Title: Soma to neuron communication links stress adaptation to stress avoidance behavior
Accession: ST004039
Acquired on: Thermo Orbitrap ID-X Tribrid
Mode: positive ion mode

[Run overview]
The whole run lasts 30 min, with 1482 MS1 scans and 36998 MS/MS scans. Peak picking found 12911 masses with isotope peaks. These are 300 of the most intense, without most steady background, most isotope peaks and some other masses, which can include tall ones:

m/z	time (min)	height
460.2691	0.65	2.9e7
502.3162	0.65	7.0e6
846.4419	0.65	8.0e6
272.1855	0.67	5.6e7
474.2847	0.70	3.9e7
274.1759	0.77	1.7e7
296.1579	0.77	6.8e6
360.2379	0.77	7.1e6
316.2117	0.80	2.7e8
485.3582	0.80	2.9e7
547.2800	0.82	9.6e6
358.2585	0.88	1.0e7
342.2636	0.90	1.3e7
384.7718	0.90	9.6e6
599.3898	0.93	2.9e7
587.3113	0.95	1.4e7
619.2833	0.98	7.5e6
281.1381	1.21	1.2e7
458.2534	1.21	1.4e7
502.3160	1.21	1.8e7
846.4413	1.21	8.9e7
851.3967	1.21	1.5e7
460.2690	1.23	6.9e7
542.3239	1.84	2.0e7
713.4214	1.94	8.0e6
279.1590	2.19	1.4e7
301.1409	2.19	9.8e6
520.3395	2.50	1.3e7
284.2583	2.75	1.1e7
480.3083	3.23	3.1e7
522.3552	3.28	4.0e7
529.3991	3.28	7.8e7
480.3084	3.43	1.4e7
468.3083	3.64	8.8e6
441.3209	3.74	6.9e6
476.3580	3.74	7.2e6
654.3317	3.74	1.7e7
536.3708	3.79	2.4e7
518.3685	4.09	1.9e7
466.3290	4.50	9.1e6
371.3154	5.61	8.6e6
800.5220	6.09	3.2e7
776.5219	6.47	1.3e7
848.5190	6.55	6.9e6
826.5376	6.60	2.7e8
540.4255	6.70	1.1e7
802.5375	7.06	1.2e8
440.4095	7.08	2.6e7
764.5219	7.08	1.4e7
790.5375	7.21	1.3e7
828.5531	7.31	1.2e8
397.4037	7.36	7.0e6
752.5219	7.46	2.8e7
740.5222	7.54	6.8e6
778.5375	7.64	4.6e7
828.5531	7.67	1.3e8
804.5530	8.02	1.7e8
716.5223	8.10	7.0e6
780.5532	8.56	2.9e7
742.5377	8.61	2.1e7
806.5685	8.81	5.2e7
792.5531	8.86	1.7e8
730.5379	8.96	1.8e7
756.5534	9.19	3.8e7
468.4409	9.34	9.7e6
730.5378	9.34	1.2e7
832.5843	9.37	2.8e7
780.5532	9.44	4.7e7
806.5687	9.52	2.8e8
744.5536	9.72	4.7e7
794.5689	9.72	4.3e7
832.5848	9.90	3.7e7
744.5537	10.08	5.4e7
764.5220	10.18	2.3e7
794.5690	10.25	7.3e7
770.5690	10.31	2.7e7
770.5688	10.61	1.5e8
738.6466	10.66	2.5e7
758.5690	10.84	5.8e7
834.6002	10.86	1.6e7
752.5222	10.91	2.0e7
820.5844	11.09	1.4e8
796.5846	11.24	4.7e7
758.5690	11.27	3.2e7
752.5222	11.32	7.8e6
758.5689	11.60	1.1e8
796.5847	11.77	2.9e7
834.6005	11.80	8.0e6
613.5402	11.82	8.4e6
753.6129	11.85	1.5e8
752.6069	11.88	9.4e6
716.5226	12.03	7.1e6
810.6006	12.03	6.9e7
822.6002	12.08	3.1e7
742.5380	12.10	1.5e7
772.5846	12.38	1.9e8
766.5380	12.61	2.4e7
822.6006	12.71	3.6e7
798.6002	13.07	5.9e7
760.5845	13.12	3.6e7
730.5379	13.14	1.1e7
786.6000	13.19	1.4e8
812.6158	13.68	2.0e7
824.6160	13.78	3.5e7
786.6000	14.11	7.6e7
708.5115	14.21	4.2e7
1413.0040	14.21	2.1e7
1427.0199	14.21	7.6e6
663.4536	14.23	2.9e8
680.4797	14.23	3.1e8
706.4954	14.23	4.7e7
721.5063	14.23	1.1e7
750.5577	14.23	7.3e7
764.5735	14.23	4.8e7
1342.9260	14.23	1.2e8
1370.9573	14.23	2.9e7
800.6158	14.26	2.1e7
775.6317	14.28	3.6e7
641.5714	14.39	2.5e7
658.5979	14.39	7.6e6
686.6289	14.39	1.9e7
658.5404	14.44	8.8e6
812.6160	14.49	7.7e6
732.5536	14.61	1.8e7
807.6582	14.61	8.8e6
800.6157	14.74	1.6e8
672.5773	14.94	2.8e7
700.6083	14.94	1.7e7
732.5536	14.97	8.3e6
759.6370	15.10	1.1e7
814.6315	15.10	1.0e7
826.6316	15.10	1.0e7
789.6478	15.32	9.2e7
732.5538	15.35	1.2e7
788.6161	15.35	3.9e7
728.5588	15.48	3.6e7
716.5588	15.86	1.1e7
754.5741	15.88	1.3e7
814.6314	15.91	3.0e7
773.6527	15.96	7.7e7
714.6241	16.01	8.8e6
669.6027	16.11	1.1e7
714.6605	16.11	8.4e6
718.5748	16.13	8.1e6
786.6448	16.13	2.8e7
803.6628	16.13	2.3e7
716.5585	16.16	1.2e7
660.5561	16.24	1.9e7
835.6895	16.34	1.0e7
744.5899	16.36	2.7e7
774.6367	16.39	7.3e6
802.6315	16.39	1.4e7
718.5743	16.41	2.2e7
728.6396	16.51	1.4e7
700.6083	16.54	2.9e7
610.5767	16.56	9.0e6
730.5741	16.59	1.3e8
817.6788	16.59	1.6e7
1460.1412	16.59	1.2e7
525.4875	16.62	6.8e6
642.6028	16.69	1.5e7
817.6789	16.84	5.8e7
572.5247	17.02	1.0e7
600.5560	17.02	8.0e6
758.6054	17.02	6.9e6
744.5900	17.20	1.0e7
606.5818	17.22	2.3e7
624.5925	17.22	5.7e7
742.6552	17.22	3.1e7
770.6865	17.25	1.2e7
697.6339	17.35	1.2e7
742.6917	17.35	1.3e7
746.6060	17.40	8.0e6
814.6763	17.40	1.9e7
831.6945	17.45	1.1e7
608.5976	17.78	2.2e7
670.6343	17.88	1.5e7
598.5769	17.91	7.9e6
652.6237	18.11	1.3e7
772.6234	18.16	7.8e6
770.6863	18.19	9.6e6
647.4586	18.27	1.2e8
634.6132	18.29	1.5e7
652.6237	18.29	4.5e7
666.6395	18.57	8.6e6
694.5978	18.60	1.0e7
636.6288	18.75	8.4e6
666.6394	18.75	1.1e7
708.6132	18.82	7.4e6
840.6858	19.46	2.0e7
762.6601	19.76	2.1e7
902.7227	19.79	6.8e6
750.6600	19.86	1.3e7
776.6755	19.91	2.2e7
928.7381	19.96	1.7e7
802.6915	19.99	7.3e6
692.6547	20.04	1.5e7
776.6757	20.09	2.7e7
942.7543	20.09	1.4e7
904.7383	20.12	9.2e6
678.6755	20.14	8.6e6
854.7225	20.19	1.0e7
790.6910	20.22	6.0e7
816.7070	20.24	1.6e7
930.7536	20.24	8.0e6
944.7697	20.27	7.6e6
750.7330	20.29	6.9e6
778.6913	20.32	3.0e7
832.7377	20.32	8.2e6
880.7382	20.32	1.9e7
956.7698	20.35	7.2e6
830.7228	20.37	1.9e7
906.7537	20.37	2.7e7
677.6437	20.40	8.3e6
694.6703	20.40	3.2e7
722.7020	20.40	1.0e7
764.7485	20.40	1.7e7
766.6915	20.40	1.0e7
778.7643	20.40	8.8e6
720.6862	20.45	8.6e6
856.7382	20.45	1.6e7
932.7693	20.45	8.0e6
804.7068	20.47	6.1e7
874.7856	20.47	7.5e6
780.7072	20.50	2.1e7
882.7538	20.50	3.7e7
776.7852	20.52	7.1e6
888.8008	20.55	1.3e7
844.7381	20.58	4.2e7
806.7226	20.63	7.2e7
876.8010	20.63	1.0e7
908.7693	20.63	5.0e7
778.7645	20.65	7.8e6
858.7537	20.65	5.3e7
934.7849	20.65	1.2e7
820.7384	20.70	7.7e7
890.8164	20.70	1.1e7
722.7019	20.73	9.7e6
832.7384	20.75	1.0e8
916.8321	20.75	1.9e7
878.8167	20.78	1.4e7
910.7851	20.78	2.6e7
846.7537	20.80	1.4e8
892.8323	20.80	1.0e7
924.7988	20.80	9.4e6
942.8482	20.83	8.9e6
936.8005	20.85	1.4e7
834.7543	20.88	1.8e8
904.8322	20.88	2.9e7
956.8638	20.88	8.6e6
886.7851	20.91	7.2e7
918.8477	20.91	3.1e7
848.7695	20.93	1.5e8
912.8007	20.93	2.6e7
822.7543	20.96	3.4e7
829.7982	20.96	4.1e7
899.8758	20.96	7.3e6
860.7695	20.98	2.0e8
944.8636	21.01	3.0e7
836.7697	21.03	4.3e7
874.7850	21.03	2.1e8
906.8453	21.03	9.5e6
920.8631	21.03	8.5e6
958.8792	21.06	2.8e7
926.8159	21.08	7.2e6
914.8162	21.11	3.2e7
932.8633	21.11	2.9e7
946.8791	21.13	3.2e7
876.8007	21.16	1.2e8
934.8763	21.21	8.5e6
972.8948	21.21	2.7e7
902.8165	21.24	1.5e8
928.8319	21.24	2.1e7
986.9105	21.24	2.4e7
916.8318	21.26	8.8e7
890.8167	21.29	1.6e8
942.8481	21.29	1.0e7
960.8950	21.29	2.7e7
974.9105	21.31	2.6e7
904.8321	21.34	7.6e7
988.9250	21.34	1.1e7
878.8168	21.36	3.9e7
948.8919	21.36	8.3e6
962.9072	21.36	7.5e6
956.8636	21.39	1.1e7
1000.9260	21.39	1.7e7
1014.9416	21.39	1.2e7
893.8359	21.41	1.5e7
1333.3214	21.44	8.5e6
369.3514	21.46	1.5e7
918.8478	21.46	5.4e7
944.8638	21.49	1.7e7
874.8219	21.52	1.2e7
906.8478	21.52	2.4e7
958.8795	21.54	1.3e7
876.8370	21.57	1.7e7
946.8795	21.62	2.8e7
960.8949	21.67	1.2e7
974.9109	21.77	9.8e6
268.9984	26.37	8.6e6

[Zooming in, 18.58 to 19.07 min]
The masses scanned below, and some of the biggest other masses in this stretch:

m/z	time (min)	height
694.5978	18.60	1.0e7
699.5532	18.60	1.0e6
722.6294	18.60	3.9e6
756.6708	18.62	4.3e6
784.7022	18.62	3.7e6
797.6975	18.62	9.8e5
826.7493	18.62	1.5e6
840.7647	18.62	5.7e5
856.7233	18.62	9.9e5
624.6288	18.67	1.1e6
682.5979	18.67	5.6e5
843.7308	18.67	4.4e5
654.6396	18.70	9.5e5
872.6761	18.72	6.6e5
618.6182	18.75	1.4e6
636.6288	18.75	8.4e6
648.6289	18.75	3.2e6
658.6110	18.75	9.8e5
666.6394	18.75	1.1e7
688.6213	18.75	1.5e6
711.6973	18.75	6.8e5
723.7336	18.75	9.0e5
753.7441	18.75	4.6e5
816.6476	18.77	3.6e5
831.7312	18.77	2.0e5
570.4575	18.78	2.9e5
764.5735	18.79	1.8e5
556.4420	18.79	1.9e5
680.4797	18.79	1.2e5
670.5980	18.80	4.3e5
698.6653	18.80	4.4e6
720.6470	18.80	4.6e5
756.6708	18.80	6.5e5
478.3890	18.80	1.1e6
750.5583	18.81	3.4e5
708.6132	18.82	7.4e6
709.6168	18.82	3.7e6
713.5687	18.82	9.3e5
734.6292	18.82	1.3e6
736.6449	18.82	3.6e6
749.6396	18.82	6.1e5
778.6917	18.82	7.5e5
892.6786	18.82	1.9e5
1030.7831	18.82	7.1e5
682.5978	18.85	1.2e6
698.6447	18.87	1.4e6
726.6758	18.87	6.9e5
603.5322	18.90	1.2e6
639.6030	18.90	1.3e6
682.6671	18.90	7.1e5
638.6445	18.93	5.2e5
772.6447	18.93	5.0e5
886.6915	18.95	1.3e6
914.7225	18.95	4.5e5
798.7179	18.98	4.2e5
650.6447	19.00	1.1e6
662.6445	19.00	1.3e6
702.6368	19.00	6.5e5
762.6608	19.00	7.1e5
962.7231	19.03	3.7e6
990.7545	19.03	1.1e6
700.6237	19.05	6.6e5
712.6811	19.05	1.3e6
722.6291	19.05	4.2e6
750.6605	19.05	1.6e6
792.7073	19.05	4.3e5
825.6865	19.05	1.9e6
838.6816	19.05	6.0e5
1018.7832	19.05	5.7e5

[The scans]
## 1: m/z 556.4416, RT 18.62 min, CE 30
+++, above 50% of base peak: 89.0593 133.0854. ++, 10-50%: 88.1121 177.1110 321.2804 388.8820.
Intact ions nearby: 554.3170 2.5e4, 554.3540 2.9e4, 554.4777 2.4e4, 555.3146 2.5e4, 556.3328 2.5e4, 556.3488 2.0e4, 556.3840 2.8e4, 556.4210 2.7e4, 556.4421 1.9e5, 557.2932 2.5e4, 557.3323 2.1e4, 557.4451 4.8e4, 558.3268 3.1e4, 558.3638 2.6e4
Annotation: The ion is C28H62NO9+. Class: Organooxygen compounds.
Assigned peaks:
- 89.0593 C4H9O2+
- 133.0854 C6H13O3+
- 177.1110 C8H17O4+

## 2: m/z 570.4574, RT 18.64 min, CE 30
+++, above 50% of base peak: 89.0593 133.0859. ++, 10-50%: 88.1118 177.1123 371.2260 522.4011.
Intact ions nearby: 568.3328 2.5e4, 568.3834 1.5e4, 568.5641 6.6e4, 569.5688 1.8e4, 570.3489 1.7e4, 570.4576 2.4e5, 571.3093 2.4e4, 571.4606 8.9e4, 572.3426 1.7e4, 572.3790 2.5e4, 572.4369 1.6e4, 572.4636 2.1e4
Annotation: The ion is C29H64NO9+. Class: Organooxygen compounds.
Assigned peaks:
- 89.0593 C4H9O2+
- 133.0859 C6H13O3+
- 177.1123 C8H17O4+
- 371.2260 C16H35O9+

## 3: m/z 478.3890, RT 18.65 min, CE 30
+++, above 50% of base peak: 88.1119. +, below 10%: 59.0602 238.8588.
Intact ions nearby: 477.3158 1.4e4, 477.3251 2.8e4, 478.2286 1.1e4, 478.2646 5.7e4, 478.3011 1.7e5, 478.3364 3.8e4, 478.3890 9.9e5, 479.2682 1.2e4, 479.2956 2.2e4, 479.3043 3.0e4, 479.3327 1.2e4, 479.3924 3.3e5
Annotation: The ion is C29H52NO4+.
Assigned peaks:
- 88.1119 C5H14N+

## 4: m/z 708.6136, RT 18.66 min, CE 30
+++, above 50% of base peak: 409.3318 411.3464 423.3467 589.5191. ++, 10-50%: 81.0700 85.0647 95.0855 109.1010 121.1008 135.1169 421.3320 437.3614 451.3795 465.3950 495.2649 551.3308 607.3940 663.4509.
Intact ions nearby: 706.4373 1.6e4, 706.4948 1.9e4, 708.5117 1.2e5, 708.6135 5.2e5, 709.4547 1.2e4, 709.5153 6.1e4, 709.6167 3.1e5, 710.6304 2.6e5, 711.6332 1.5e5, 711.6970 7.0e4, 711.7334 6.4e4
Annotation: Ion formula probably C43H82NO6+.
Assigned peaks:
- 81.0700 C6H9+
- 85.0647 C5H9O+
- 95.0855 C7H11+
- 109.1010 C8H13+
- 121.1008 C9H13+
- 135.1169 C10H15+
- 411.3464 C25H47O4+
- 423.3467 C26H47O4+
- 437.3614 C27H49O4+
- 589.5191 C38H69O4+

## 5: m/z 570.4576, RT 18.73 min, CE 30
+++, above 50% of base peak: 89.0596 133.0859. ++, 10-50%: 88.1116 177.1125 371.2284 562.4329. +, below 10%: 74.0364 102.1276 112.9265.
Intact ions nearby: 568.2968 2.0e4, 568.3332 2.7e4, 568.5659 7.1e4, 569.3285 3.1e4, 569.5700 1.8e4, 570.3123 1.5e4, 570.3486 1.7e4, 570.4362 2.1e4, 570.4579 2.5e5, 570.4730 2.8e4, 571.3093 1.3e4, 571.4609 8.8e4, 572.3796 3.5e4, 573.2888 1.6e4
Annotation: Likely formula C29H60O9 ([M+NH4]+, ion C29H64NO9+).
Ranked candidates for C29H60O9 [M+NH4]+:
- CCCCCCCCCCCC(C)OCCOCCOCCOCCOCCOCCOCCOCCO 0.26
- CCCCCCCCCCCCCOCCOCCOCCOCCOCCOCCOCCOCCO 0.14
- CCCCCCCCCCC(CC)OCCOCCOCCOCCOCCOCCOCCOCCO (in silico) 0.04
- CCCCCCC(CCCCCC)OCCOCCOCCOCCOCCOCCOCCOCCO (in silico) 0.03
- not listed 0.53
Assigned peaks:
- 89.0596 C4H9O2+
- 133.0859 C6H13O3+
- 177.1125 C8H17O4+

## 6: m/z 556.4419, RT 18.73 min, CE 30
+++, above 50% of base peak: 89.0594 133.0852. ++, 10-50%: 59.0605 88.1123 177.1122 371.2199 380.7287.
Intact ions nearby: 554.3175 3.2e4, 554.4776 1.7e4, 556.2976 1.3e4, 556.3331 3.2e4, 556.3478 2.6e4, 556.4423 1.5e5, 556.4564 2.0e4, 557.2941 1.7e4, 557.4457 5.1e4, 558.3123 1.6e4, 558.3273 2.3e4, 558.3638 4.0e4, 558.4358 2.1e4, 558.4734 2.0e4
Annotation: The ion is C28H62NO9+. Class: Organooxygen compounds.
Assigned peaks:
- 89.0594 C4H9O2+
- 133.0852 C6H13O3+
- 177.1122 C8H17O4+

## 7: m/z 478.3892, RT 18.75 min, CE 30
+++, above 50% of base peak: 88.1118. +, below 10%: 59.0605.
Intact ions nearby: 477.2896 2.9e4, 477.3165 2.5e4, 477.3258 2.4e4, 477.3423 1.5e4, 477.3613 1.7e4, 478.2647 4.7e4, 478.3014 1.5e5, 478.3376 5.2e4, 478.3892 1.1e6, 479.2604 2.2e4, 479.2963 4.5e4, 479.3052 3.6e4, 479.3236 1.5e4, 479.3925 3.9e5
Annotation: The ion is C29H52NO4+.
Assigned peaks:
- 88.1118 C5H14N+

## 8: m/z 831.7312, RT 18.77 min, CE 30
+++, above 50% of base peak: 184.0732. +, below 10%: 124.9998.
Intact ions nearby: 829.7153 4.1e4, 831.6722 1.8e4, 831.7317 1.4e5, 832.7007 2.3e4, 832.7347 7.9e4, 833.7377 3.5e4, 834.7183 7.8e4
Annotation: Level 3: SM 43:0;O2 | C48H99N2O6P | [M+H]+. Sum composition; the individual chains are not resolved.
Assigned peaks:
- 184.0732 C5H15NO4P+

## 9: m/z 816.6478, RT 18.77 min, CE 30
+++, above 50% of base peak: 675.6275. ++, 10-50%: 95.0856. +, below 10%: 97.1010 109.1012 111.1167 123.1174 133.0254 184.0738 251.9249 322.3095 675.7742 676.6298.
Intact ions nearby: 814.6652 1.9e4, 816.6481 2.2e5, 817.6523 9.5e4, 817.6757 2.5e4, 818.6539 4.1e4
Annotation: The ion is C46H91NO8P+. Class: Glycerophospholipids.
Assigned peaks:
- 95.0856 C7H11+
- 97.1010 C7H13+
- 109.1012 C8H13+
- 111.1167 C8H15+
- 123.1174 C9H15+
- 184.0738 C5H15NO4P+
- 675.6275 C44H83O4+

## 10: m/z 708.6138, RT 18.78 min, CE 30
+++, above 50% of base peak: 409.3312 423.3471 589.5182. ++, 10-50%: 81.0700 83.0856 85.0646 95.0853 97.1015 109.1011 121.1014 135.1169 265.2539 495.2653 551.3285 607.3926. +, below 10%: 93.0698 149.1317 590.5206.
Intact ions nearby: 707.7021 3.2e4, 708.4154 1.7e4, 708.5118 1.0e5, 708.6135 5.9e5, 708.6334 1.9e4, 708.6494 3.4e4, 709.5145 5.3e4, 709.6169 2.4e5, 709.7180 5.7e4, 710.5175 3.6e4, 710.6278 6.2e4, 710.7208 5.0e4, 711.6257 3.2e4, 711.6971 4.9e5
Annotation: The ion is C43H82NO6+.
Assigned peaks:
- 81.0700 C6H9+
- 83.0856 C6H11+
- 85.0646 C5H9O+
- 93.0698 C7H9+
- 95.0853 C7H11+
- 97.1015 C7H13+
- 109.1011 C8H13+
- 121.1014 C9H13+
- 135.1169 C10H15+
- 149.1317 C11H17+
- 409.3312 C25H45O4+
- 423.3471 C26H47O4+
- 589.5182 C38H69O4+

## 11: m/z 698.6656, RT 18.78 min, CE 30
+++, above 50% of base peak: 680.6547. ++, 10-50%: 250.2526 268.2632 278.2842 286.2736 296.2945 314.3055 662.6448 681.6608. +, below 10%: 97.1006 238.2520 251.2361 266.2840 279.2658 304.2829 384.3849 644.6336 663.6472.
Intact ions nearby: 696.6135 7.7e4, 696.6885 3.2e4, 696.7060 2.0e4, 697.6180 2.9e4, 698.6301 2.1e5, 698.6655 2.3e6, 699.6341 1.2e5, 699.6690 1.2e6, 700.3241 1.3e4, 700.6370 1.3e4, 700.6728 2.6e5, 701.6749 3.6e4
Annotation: Likely formula C43H87NO5 ([M+H]+, ion C43H88NO5+).
Assigned peaks:
- 238.2520 C16H32N+
- 250.2526 C17H32N+
- 251.2361 C17H31O+
- 266.2840 C18H36N+
- 268.2632 C17H34NO+
- 278.2842 C19H36N+
- 286.2736 C17H36NO2+
- 296.2945 C19H38NO+
- 314.3055 C19H40NO2+
- 644.6336 C43H82NO2+
- 662.6448 C43H84NO3+
- 680.6547 C43H86NO4+

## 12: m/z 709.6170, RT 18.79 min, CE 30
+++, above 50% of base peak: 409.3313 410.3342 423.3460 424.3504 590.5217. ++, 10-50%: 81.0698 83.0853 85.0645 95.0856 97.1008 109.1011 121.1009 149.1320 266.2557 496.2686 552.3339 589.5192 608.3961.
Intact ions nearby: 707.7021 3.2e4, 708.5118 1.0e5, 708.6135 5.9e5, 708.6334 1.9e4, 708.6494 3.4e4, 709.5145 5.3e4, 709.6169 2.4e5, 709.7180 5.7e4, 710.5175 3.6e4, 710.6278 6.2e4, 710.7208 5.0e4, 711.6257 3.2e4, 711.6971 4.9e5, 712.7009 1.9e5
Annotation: The ion is C43H82NO6+. Class: Glycerolipids. What was isolated is the M+1 isotope of that ion.

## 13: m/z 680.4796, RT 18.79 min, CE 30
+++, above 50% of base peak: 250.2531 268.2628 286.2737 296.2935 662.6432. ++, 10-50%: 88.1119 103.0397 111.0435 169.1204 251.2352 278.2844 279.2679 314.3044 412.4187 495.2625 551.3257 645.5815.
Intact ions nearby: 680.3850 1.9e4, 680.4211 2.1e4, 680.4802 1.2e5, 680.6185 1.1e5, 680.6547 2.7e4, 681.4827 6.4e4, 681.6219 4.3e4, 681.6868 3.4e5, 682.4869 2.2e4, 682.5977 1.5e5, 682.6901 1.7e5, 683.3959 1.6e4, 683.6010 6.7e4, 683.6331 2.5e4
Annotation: The ion is C42H67NO4P+. This ion alone may not settle the call.
Assigned peaks:
- 250.2531 C17H32N+
- 268.2628 C17H34NO+
- 278.2844 C19H36N+
- 279.2679 C19H35O+
- 296.2935 C19H38NO+

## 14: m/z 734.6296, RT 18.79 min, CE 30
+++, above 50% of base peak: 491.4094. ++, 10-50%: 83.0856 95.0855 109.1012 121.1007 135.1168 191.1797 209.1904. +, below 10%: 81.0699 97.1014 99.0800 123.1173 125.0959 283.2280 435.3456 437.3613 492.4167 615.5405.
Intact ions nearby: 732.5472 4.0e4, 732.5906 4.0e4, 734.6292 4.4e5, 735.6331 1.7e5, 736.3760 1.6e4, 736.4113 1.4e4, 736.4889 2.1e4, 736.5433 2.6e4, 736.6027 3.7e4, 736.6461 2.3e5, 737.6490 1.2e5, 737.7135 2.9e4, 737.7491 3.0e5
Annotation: Lipid: TG 42:3 (C45H80O6, [M+NH4]+).
Assigned peaks:
- 81.0699 C6H9+
- 83.0856 C6H11+
- 95.0855 C7H11+
- 97.1014 C7H13+
- 99.0800 C6H11O+
- 109.1012 C8H13+
- 121.1007 C9H13+
- 123.1173 C9H15+
- 135.1168 C10H15+
- 191.1797 C14H23+
- 209.1904 C14H25O+
- 435.3456 C27H47O4+
- 437.3613 C27H49O4+
- 491.4094 C31H55O4+

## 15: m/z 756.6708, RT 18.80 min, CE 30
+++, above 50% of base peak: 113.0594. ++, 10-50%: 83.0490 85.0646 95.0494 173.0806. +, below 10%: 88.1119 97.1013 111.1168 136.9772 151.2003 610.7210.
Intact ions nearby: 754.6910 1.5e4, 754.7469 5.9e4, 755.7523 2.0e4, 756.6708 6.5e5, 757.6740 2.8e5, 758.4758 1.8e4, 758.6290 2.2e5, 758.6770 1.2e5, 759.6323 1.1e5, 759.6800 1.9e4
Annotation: Ion formula probably C45H90NO7+.
Assigned peaks:
- 83.0490 C5H7O+
- 85.0646 C5H9O+
- 95.0494 C6H7O+
- 97.1013 C7H13+
- 111.1168 C8H15+
- 113.0594 C6H9O2+
- 173.0806 C8H13O4+

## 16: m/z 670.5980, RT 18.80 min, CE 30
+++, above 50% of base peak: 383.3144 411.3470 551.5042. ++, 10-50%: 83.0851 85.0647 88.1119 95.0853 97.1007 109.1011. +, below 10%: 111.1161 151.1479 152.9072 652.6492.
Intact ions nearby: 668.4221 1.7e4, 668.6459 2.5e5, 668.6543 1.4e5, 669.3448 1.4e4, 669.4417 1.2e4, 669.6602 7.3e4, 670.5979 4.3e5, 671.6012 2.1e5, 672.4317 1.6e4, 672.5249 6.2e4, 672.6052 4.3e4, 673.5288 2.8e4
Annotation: The ion is C40H80NO6+. Class: Glycerolipids.
Assigned peaks:
- 83.0851 C6H11+
- 85.0647 C5H9O+
- 95.0853 C7H11+
- 97.1007 C7H13+
- 109.1011 C8H13+
- 111.1161 C8H15+
- 151.1479 C11H19+
- 383.3144 C23H43O4+
- 411.3470 C25H47O4+
- 551.5042 C38H65NO+•

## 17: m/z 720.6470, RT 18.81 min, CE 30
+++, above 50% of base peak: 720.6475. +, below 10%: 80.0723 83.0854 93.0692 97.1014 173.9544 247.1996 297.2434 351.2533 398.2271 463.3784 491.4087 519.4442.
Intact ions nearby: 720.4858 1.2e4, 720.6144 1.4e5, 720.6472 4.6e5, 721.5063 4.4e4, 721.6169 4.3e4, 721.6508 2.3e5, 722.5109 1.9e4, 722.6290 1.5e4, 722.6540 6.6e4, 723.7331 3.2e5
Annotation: Elutes with scan 11, and together they fit one molecule, C43H87NO5, as [M+H]+ there and [M+Na]+ here. The ion is then C43H87NNaO5+.

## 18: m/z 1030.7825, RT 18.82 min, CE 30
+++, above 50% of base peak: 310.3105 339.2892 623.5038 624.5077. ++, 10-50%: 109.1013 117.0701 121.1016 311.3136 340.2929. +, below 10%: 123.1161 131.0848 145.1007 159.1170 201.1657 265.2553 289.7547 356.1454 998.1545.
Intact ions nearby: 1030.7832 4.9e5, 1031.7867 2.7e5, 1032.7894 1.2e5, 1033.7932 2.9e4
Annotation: Likely formula C61H108NO9P ([M+H]+, ion C61H109NO9P+).
Ranked candidates for C61H108NO9P [M+H]+:
- CCC=CCC=CCC=CCC=CCC=CCCCC(=O)OC(COC(=O)CCCCCCCC=CCCCCCCCC)COP(=O)(O)OCCNC(=O)CCCCCCCCCCCCCCCCC 0.28
- CCC=CCC=CCC=CCC=CCC=CCCCC(=O)OCC(COP(=O)(O)OCCNC(=O)CCCCCCCCCCCCCCCCC)OC(=O)CCCCCCCC=CCCCCCCCC 0.19
- not listed 0.53
Assigned peaks:
- 109.1013 C8H13+
- 117.0701 C9H9+
- 121.1016 C9H13+
- 123.1161 C9H15+
- 131.0848 C10H11+
- 145.1007 C11H13+
- 159.1170 C12H15+
- 310.3105 C20H40NO+
- 339.2892 C21H39O3+
- 356.1454 C13H27NO8P+
- 623.5038 C41H67O4+

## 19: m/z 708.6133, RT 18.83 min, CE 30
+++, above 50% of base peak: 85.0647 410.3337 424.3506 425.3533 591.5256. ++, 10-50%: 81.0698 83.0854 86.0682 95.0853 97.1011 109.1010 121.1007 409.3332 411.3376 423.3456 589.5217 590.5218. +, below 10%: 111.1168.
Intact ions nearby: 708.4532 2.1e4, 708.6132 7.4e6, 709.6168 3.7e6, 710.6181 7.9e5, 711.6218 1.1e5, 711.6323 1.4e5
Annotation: The ion is C43H82NO6+.

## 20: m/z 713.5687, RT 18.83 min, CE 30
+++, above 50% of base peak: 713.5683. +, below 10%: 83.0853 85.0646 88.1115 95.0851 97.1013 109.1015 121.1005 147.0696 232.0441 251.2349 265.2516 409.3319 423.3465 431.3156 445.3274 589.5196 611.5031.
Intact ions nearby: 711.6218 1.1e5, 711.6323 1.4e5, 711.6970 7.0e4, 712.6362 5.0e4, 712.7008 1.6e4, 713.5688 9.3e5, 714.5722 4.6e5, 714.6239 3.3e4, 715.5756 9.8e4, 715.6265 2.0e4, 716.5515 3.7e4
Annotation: Ion formula probably C43H78NaO6+.
Assigned peaks:
- 83.0853 C6H11+
- 85.0646 C5H9O+
- 95.0851 C7H11+
- 97.1013 C7H13+
- 109.1015 C8H13+
- 121.1005 C9H13+
- 251.2349 C15H32NaO+
- 265.2516 C18H33O+
- 423.3465 C26H47O4+
- 431.3156 C27H43O4+
- 445.3274 C26H46NaO4+
- 589.5196 C38H69O4+
- 611.5031 C40H67O4+
- 713.5683 C43H78NaO6+ precursor

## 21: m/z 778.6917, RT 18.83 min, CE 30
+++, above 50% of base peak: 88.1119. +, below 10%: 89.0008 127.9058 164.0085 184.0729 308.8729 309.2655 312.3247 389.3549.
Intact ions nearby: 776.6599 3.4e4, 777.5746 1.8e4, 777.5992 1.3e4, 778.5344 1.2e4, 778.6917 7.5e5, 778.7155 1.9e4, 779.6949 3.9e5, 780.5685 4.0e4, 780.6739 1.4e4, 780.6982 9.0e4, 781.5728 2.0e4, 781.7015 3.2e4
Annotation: Ion formula probably C48H92NO6+.
Assigned peaks:
- 88.1119 C5H14N+

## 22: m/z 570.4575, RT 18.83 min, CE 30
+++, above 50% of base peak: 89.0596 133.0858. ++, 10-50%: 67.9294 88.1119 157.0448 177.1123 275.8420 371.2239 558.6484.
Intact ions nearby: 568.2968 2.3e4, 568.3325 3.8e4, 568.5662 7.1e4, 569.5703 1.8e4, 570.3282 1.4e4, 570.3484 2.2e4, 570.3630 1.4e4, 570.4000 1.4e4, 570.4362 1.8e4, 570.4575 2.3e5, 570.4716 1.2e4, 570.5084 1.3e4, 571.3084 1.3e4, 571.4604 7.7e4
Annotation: Likely formula C29H60O9 ([M+NH4]+, ion C29H64NO9+). Class: Organooxygen compounds.
Ranked candidates for C29H60O9 [M+NH4]+:
- CCCCCCCCCCCC(C)OCCOCCOCCOCCOCCOCCOCCOCCO 0.26
- CCCCCCCCCCCCCOCCOCCOCCOCCOCCOCCOCCOCCO 0.14
- CCCCCCCCCCC(CC)OCCOCCOCCOCCOCCOCCOCCOCCO (in silico) 0.04
- CCCCCCC(CCCCCC)OCCOCCOCCOCCOCCOCCOCCOCCO (in silico) 0.03
- not listed 0.53
Assigned peaks:
- 89.0596 C4H9O2+
- 133.0858 C6H13O3+
- 177.1123 C8H17O4+

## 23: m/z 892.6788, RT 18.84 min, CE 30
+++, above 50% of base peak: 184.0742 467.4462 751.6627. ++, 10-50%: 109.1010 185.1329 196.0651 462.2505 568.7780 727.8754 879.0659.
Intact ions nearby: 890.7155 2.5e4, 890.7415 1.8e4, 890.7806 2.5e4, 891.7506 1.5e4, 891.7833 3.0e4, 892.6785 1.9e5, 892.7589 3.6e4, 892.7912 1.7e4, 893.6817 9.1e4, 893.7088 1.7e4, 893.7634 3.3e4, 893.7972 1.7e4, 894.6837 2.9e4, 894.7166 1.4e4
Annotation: Ion formula probably C52H95NO8P+.

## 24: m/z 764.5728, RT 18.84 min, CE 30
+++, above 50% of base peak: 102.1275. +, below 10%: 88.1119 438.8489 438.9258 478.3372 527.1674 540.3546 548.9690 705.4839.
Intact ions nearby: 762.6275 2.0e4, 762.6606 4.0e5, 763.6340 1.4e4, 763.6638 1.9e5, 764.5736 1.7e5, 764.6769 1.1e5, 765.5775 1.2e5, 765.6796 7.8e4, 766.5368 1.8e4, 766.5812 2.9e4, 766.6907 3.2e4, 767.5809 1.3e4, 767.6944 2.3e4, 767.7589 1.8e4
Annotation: By mass alone: 102.1275 C6H16N+, 88.1119 C5H14N+.

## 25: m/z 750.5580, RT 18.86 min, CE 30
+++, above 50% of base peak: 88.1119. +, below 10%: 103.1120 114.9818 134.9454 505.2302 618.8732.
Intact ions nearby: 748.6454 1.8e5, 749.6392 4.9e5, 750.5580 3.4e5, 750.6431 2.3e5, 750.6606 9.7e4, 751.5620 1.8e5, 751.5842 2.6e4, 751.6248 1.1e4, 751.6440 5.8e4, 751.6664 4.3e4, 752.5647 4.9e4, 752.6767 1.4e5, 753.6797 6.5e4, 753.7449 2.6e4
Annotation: By mass alone: 88.1119 C5H14N+. Ranked ion formulas (unconfirmed): C47H77NO4P+ 0.28.

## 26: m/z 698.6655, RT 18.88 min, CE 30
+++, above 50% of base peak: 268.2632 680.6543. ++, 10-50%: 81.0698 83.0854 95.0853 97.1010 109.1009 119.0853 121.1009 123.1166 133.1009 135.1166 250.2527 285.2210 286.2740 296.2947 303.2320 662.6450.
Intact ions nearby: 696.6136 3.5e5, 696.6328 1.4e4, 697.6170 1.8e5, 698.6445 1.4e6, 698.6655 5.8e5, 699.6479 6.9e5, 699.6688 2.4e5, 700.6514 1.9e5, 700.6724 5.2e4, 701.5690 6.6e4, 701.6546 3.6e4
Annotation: Likely the lipid Cer 43:0;O4 (C43H87NO5, [M+H]+). The spectrum may be mixed.
Assigned peaks:
- 81.0698 C6H9+
- 83.0854 C6H11+
- 95.0853 C7H11+
- 97.1010 C7H13+
- 109.1009 C8H13+
- 119.0853 C9H11+
- 121.1009 C9H13+
- 123.1166 C9H15+
- 133.1009 C10H13+
- 135.1166 C10H15+
- 250.2527 C17H32N+
- 268.2632 C17H34NO+
- 285.2210 C20H29O+
- 286.2740 C17H36NO2+
- 296.2947 C19H38NO+
- 303.2320 C20H31O2+
- 662.6450 C43H84NO3+
- 680.6543 C43H86NO4+

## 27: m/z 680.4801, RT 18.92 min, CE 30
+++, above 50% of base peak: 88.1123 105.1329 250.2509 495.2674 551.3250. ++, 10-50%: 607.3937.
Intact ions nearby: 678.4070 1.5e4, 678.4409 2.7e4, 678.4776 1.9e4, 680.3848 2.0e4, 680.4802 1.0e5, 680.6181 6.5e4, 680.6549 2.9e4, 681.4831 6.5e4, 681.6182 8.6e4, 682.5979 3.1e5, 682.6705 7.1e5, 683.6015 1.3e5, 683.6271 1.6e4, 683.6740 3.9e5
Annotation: The ion is C42H67NO4P+. This ion alone may not settle the call. The spectrum may be mixed.

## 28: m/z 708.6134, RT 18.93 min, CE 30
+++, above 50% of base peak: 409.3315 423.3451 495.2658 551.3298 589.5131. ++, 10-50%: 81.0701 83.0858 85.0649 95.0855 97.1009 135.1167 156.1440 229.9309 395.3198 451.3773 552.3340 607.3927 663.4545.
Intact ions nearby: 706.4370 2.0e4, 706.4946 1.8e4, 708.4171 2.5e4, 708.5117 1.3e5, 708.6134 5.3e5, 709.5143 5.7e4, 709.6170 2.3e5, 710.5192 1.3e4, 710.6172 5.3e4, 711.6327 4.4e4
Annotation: The ion is C43H82NO6+. A better scan would help confirm this.

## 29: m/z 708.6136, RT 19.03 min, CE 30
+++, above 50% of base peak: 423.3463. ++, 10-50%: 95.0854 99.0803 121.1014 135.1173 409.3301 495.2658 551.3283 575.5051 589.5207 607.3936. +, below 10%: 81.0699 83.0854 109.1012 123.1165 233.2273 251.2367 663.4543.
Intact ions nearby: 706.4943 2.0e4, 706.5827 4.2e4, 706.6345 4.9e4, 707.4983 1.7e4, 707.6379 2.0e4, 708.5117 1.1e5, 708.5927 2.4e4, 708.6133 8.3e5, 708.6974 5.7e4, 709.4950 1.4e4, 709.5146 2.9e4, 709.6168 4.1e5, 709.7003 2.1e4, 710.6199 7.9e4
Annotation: The ion is C43H82NO6+.
Assigned peaks:
- 81.0699 C6H9+
- 83.0854 C6H11+
- 95.0854 C7H11+
- 99.0803 C6H11O+
- 109.1012 C8H13+
- 121.1014 C9H13+
- 123.1165 C9H15+
- 135.1173 C10H15+
- 251.2367 C17H31O+
- 409.3301 C25H45O4+
- 423.3463 C26H47O4+
- 575.5051 C40H65NO+•
- 589.5207 C41H67NO+•

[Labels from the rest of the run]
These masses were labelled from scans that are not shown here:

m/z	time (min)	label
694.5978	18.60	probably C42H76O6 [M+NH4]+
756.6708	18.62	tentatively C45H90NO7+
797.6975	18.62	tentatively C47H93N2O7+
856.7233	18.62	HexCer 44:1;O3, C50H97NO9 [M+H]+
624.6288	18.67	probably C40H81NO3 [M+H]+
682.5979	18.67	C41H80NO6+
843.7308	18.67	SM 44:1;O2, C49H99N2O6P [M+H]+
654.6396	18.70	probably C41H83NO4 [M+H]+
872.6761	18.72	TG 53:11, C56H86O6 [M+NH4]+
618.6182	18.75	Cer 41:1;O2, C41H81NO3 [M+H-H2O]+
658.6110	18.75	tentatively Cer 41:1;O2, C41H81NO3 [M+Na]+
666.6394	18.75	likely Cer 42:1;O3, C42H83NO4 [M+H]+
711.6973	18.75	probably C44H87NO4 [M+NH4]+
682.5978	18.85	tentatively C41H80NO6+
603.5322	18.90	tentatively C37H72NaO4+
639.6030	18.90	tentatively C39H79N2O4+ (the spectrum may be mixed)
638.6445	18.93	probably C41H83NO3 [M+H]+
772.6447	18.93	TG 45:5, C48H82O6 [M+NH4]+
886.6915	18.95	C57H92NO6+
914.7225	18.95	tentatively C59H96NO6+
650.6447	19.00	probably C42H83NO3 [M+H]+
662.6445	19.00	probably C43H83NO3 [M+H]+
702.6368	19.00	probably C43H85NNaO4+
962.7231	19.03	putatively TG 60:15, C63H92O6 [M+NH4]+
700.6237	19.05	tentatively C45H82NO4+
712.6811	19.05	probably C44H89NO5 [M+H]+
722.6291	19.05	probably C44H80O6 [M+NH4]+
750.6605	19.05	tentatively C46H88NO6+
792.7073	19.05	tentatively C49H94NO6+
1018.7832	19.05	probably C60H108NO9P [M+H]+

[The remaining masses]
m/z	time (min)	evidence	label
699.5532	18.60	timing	probably [M+Na]+ of the molecule that gives 694.5978 (C42H76O6)
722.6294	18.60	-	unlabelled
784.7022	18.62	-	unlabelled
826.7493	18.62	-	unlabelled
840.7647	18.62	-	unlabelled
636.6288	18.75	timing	probably [M+H]+ of the molecule that gives 618.6182 (Cer 41:1;O2)
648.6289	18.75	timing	probably [M+H-H2O]+ of the molecule that gives 666.6394 (likely Cer 42:1;O3)
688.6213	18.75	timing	probably [M+Na]+ of the molecule that gives 666.6394 (likely Cer 42:1;O3)
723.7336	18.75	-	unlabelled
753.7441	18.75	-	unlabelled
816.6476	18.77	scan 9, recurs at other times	C46H91NO8P+ (perhaps background, or a peak's tail)
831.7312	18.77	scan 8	SM 43:0;O2, C48H99N2O6P [M+H]+
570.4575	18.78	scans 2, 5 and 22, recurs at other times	probably C29H60O9 [M+NH4]+ (perhaps background, or a peak's tail)
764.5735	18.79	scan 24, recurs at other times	unlabelled (perhaps background, or a peak's tail)
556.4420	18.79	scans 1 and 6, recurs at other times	C28H62NO9+ (perhaps background, or a peak's tail)
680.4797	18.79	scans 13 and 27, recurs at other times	probably C42H67NO4P+ (perhaps background, or a peak's tail)
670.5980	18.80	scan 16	C40H80NO6+
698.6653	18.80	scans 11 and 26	likely Cer 43:0;O4, C43H87NO5 [M+H]+ (the spectrum may be mixed)
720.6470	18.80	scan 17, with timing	probably [M+Na]+ of the molecule that gives 698.6653 (likely Cer 43:0;O4)
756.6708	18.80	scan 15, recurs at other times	tentatively C45H90NO7+ (perhaps background, or a peak's tail)
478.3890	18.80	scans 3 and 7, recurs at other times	C29H52NO4+ (perhaps background, or a peak's tail)
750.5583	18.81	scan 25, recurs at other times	unlabelled (perhaps background, or a peak's tail)
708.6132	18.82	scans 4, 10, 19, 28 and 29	tentatively C43H82NO6+
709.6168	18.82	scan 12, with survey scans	probably an isotope peak of 708.6132
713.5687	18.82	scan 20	tentatively C43H78NaO6+
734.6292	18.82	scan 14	TG 42:3, C45H80O6 [M+NH4]+
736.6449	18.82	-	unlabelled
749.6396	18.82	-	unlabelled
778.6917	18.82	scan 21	tentatively C48H92NO6+
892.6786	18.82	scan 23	tentatively C52H95NO8P+
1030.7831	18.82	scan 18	probably C61H108NO9P [M+H]+
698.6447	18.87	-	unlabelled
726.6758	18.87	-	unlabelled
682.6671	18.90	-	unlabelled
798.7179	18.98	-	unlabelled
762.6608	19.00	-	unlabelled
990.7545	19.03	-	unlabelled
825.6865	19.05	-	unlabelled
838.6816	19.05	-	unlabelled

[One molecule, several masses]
- At 18.60 min, 2 masses probably come from one molecule, C42H76O6: 694.5978 [M+NH4]+ and 699.5532 [M+Na]+.
- At 18.75 min, 3 masses probably come from one molecule, likely Cer 42:1;O3 (C42H83NO4): 666.6394 [M+H]+, 688.6213 [M+Na]+ and 648.6289 [M+H-H2O]+.
- At 18.75 min, 2 masses probably come from one molecule, Cer 41:1;O2 (C41H81NO3): 618.6182 [M+H-H2O]+ and 636.6288 [M+H]+.
- At 18.80 min, 2 masses probably come from one molecule, likely Cer 43:0;O4 (C43H87NO5): 698.6653 [M+H]+ and 720.6470 [M+Na]+.